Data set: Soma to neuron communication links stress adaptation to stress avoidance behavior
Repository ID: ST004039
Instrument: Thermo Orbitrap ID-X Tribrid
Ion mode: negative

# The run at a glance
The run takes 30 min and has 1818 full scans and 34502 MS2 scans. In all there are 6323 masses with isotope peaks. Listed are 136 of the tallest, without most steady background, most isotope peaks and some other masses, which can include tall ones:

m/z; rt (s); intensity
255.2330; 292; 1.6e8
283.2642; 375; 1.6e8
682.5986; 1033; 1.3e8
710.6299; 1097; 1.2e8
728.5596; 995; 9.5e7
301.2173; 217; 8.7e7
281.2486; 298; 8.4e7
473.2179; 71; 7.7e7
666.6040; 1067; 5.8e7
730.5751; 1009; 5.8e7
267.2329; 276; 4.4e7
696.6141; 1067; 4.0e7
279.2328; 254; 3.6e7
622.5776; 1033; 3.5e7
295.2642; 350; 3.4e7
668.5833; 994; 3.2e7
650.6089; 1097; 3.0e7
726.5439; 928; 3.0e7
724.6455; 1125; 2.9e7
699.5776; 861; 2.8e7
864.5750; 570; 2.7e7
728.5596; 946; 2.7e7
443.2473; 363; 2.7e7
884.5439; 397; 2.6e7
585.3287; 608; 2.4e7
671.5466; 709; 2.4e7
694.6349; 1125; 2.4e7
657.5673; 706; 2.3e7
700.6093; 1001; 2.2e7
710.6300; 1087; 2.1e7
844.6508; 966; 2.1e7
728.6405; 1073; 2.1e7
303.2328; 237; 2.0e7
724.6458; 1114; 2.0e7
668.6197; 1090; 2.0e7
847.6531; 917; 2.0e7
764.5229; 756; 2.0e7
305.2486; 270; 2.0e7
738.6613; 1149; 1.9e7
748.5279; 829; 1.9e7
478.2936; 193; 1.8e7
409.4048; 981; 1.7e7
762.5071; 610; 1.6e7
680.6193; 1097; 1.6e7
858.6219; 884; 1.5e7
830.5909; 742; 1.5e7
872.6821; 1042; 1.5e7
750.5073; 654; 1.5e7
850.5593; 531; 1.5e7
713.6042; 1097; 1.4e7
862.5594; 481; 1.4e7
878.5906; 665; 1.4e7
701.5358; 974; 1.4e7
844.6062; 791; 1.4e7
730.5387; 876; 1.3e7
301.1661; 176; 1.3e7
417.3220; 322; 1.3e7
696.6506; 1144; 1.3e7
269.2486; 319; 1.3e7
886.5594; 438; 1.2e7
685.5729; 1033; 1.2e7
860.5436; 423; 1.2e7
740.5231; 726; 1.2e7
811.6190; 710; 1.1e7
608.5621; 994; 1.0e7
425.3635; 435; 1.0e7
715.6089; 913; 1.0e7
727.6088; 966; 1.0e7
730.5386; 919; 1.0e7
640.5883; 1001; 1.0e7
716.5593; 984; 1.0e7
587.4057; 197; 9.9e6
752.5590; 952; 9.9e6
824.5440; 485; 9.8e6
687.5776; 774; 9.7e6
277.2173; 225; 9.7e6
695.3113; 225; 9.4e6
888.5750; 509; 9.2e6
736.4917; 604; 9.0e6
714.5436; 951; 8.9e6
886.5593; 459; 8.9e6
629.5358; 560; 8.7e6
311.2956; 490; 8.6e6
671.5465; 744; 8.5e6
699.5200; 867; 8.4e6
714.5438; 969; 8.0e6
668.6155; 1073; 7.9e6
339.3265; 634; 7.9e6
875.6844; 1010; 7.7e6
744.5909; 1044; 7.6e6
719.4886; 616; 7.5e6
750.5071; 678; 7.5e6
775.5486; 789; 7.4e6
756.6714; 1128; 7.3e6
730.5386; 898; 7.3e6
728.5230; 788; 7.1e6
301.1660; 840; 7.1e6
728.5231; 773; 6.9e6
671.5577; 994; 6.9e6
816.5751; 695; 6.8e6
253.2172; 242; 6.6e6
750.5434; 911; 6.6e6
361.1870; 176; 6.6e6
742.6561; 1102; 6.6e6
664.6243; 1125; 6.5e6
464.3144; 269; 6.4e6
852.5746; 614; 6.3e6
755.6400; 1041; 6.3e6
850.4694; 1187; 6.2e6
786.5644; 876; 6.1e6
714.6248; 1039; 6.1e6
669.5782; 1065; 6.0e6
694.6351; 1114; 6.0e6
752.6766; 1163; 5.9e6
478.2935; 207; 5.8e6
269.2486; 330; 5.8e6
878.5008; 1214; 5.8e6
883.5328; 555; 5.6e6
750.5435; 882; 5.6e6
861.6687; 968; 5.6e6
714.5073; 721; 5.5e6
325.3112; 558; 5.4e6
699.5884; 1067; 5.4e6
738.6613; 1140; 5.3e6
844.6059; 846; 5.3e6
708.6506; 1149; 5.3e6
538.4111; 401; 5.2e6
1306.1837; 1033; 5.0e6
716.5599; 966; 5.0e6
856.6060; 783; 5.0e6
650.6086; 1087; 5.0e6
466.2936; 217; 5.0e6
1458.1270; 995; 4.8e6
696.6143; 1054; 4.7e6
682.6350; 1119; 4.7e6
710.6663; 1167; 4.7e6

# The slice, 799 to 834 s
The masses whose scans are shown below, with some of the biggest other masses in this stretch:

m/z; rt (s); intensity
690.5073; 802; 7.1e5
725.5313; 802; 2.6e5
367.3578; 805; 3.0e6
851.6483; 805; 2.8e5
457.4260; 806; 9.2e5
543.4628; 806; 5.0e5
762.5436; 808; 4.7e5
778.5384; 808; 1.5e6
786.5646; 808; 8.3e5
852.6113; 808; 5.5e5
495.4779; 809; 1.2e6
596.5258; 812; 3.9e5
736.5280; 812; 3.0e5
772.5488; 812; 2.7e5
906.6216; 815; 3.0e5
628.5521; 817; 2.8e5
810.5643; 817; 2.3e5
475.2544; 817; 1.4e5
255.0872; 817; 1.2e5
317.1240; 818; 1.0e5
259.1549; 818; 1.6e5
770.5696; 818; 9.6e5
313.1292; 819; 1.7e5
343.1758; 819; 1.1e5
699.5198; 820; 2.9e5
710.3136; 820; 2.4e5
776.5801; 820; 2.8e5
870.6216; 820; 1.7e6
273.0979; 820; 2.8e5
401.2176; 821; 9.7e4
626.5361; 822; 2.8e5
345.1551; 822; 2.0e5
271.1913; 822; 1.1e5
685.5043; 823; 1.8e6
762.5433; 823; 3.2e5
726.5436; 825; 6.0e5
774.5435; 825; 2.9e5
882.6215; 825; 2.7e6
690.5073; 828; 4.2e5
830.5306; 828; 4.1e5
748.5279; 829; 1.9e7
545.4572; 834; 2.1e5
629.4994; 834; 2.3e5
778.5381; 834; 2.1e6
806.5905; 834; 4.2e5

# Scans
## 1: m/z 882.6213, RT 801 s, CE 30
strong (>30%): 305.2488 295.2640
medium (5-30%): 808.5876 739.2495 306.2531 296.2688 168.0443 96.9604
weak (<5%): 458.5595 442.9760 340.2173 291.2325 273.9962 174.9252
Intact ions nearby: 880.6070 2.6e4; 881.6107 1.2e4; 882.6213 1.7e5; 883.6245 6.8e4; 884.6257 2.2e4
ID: PC 19:1_20:3, C47H86NO8P, [M+CH3COO]-; phosphatidylcholine by its class-specific fragments.
Peak assignments:
273.9962 C5H9NO10P-
291.2325 C19H31O2-
295.2640 C19H35O2-
305.2488 C20H33O2-
808.5876 C46H83NO8P- (loss of C3H6O2)

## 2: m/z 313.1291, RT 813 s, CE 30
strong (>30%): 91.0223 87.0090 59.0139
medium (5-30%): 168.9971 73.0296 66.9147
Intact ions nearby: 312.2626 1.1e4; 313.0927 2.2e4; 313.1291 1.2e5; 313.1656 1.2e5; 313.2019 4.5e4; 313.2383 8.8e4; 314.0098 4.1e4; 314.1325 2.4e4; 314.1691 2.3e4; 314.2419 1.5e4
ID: Ion formula probably C15H21O7-. This scan alone may not settle the call. The spectrum may be mixed.
Peak assignments:
59.0139 C2H3O2-
73.0296 C3H5O2-
87.0090 C3H3O3-

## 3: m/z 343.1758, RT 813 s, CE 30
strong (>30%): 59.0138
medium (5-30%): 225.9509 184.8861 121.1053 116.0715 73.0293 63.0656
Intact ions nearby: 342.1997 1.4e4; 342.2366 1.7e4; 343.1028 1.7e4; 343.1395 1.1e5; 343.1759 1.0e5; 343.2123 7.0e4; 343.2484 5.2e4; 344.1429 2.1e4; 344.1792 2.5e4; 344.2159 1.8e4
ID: Ion formula probably C17H27O7-. The spectrum may be mixed.
Peak assignments:
59.0138 C2H3O2-
73.0293 C3H5O2-

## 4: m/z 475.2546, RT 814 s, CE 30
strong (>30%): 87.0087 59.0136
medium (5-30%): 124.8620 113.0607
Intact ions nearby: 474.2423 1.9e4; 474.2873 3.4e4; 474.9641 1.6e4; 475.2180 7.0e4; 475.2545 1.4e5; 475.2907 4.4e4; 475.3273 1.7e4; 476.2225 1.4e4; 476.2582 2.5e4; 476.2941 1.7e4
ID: Ion formula C23H39O10-; adduct and structure open. This scan alone may not settle the call. The spectrum may be mixed.
Peak assignments:
59.0136 C2H3O2-
87.0087 C3H3O3-
113.0607 C6H9O2-

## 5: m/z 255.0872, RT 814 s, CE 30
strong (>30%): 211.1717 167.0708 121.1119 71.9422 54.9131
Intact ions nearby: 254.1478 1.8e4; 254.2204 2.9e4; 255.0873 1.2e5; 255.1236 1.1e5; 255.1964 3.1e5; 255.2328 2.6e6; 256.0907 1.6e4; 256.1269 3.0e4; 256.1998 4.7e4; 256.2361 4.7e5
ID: Ion formula probably C12H15O6-. The spectrum may be mixed.

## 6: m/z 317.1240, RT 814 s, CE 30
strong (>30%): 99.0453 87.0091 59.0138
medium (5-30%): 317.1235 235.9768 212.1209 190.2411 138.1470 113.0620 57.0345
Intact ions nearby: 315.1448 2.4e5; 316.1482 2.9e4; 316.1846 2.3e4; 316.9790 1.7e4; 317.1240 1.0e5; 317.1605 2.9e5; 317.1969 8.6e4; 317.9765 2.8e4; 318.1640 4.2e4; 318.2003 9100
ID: Ion formula C14H21O8-; adduct and structure open. This scan alone may not settle the call. The spectrum may be mixed.
Peak assignments:
57.0345 C3H5O-
59.0138 C2H3O2-
87.0091 C3H3O3-
99.0453 C5H7O2-
317.1235 precursor

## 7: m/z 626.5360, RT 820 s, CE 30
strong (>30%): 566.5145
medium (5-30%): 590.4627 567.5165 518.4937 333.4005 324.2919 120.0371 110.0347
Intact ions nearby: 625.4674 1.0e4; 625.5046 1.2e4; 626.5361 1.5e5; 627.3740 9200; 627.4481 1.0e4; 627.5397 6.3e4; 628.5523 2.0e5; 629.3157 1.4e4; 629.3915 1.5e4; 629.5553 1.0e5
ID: Ion C37H72NO6-, likely [M+CH3COO]- of C35H69NO4; structure open.
Peak assignments:
518.4937 C34H64NO2- (loss of C3H8O4)
566.5145 C35H68NO4- (loss of C2H4O2)

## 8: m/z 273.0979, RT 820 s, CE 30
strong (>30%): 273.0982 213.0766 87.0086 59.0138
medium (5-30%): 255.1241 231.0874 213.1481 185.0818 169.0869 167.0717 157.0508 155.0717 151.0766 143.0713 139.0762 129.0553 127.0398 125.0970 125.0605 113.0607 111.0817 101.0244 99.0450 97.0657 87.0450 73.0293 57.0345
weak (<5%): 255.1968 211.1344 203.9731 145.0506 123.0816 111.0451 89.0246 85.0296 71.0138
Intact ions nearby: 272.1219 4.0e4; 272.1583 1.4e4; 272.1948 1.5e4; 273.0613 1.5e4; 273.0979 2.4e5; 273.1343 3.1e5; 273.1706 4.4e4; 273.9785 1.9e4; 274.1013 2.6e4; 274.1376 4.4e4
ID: Ion formula C12H17O7-; adduct and structure open.
Peak assignments:
57.0345 C3H5O-
59.0138 C2H3O2-
73.0293 C3H5O2-
87.0086 C3H3O3- (loss of C9H14O4)
87.0450 C4H7O2- (loss of C8H10O5)
97.0657 C6H9O- (loss of C6H8O6)
99.0450 C5H7O2- (loss of C7H10O5)
101.0244 C4H5O3- (loss of C8H12O4)
111.0451 C6H7O2- (loss of C6H10O5)
111.0817 C7H11O- (loss of C5H6O6)
113.0607 C6H9O2- (loss of C6H8O5)
125.0605 C7H9O2- (loss of C5H8O5)
125.0970 C8H13O- (loss of C4H4O6)
127.0398 C6H7O3- (loss of C6H10O4)
129.0553 C6H9O3- (loss of C6H8O4)
139.0762 C8H11O2- (loss of C4H6O5)
143.0713 C7H11O3- (loss of C5H6O4)
151.0766 C9H11O2- (loss of C3H6O5)
155.0717 C8H11O3- (loss of C4H6O4)
157.0508 C7H9O4- (loss of C5H8O3)
167.0717 C9H11O3- (loss of C3H6O4)
169.0869 C9H13O3- (loss of C3H4O4)
185.0818 C9H13O4- (loss of C3H4O3)
213.0766 C10H13O5- (loss of C2H4O2)
231.0874 C10H15O6- (loss of C2H2O)
273.0982 precursor

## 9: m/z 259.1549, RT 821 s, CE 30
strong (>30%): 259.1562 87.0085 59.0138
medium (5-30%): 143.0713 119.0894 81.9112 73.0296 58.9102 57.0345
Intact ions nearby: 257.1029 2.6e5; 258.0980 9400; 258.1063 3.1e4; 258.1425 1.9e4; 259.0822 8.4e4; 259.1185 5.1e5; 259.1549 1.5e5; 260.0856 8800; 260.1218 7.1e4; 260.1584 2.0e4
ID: Ion formula C13H23O5-; adduct and structure open.
Peak assignments:
57.0345 C3H5O-
59.0138 C2H3O2-
73.0296 C3H5O2- (loss of C10H18O3)
87.0085 C3H3O3- (loss of C10H20O2)
143.0713 C7H11O3- (loss of C6H12O2)
259.1562 precursor

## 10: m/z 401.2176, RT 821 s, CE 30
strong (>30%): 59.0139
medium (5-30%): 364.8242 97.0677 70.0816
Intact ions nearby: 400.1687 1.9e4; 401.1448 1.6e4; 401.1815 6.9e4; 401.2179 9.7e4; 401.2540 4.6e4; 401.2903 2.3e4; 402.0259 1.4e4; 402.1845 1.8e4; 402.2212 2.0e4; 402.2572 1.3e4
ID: Ion formula C20H33O8-; adduct and structure open.
Peak assignments:
59.0139 C2H3O2-

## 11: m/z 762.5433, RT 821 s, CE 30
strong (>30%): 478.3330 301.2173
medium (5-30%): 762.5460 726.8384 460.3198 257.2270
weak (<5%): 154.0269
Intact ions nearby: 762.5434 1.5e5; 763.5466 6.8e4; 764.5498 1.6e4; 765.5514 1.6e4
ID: Ion C44H77NO7P-, likely [M-H]- of C44H78NO7P; structure open. Class: Glycerophospholipids.
Peak assignments:
154.0269 C3H9NO4P-
257.2270 C19H29-
301.2173 C20H29O2-
460.3198 C24H47NO5P-
762.5460 precursor

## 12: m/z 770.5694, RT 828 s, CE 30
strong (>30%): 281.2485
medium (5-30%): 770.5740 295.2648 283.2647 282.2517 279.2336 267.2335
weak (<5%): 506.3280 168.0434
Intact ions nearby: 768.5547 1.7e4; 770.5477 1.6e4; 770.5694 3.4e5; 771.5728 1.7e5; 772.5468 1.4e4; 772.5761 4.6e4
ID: Ion C43H81NO8P-, likely [M-H]- of C43H82NO8P; structure open.
Peak assignments:
168.0434 C4H11NO4P-
267.2335 C17H31O2-
279.2336 C18H31O2-
281.2485 C18H33O2-
283.2647 C18H35O2-
295.2648 C19H35O2-
770.5740 precursor

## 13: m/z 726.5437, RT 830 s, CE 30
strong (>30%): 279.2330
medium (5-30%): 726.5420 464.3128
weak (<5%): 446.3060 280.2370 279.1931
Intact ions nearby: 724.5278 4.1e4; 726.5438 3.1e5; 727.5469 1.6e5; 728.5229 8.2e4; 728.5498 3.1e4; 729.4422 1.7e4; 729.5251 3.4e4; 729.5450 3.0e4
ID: Ion C41H77NO7P-, likely [M-H]- of C41H78NO7P; structure open.
Peak assignments:
279.2330 C18H31O2-
726.5420 precursor

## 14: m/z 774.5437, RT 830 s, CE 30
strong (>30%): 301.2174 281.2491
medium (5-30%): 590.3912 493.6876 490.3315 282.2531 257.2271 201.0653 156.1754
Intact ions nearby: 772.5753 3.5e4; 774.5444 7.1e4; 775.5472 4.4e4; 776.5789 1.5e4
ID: Ion C45H77NO7P-, likely [M-H]- of C45H78NO7P; structure open.
Peak assignments:
156.1754 C10H22N-
257.2271 C19H29-
281.2491 C18H33O2-
301.2174 C20H29O2-
490.3315 C25H49NO6P-

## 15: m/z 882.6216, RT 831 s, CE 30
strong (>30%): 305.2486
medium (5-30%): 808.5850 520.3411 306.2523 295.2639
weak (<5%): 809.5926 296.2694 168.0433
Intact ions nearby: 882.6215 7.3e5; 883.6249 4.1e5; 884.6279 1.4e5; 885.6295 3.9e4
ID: Level 3: PC 19:1_20:3 | C47H86NO8P | [M+CH3COO]-. Double-bond positions are not determined.
Peak assignments:
295.2639 C19H35O2-
305.2486 C20H33O2-
520.3411 C26H51NO7P-
808.5850 C46H83NO8P- (loss of C3H6O2)

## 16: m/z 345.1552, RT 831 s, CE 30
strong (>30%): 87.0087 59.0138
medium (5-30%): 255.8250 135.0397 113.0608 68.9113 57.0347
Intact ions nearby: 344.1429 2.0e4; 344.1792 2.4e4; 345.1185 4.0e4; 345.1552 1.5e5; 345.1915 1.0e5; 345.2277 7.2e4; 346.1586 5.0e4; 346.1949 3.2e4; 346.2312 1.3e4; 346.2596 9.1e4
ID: Ion formula C16H25O8-; adduct and structure open.
Peak assignments:
57.0347 C3H5O-
59.0138 C2H3O2-
87.0087 C3H3O3-
113.0608 C6H9O2-

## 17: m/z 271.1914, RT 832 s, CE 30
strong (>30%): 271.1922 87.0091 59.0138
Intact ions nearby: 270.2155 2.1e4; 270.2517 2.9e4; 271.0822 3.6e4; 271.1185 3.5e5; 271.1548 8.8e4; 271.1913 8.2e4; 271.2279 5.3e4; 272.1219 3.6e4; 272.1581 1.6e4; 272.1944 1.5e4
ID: Ion formula C15H27O4-; adduct and structure open.
Peak assignments:
59.0138 C2H3O2-
87.0091 C3H3O3- (loss of C12H24O)
271.1922 precursor

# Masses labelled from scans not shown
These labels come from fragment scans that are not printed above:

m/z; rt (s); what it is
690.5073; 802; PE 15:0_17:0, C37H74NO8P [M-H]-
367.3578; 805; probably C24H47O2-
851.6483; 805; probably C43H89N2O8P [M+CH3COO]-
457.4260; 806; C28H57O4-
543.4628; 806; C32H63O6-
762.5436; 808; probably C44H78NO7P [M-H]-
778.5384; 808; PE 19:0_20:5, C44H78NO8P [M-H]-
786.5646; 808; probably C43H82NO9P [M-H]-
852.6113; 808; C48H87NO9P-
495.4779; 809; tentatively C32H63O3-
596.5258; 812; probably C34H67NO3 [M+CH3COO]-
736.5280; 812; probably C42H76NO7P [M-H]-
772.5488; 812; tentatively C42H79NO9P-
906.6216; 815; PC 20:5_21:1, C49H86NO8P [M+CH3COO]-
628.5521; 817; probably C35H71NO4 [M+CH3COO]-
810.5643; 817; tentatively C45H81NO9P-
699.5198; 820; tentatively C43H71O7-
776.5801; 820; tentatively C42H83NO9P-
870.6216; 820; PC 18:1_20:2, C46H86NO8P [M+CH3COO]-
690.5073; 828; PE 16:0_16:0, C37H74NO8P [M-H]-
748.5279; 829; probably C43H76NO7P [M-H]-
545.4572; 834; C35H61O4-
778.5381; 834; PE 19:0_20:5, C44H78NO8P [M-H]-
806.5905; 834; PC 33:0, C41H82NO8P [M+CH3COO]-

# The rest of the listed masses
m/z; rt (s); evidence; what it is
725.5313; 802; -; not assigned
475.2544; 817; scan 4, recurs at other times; probably C23H39O10- (the spectrum may be mixed) (perhaps background, or a peak's tail)
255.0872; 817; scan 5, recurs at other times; tentatively C12H15O6- (the spectrum may be mixed) (perhaps background, or a peak's tail)
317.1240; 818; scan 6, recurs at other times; probably C14H21O8- (the spectrum may be mixed) (perhaps background, or a peak's tail)
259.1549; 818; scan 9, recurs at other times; C13H23O5- (perhaps background, or a peak's tail)
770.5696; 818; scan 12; probably C43H82NO8P [M-H]-
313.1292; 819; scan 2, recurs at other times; tentatively C15H21O7- (the spectrum may be mixed) (perhaps background, or a peak's tail)
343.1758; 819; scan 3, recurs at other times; tentatively C17H27O7- (the spectrum may be mixed) (perhaps background, or a peak's tail)
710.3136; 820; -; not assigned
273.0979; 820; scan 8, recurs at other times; C12H17O7- (perhaps background, or a peak's tail)
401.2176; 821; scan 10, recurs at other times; C20H33O8- (perhaps background, or a peak's tail)
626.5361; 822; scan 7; probably C35H69NO4 [M+CH3COO]-
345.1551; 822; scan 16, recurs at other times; C16H25O8- (perhaps background, or a peak's tail)
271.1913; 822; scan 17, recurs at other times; C15H27O4- (perhaps background, or a peak's tail)
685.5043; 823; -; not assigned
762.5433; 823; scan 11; probably C44H78NO7P [M-H]-
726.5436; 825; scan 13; probably C41H78NO7P [M-H]-
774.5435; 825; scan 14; probably C45H78NO7P [M-H]-
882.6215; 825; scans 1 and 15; PC 19:1_20:3, C47H86NO8P [M+CH3COO]-
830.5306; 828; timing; probably [M-H+CH3COONa]- of the molecule that gives 748.5279 (C43H76NO7P)
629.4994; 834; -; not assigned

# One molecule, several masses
- At 829 s, 2 masses probably come from one molecule, C43H76NO7P: 748.5279 [M-H]- and 830.5306 [M-H+CH3COONa]-.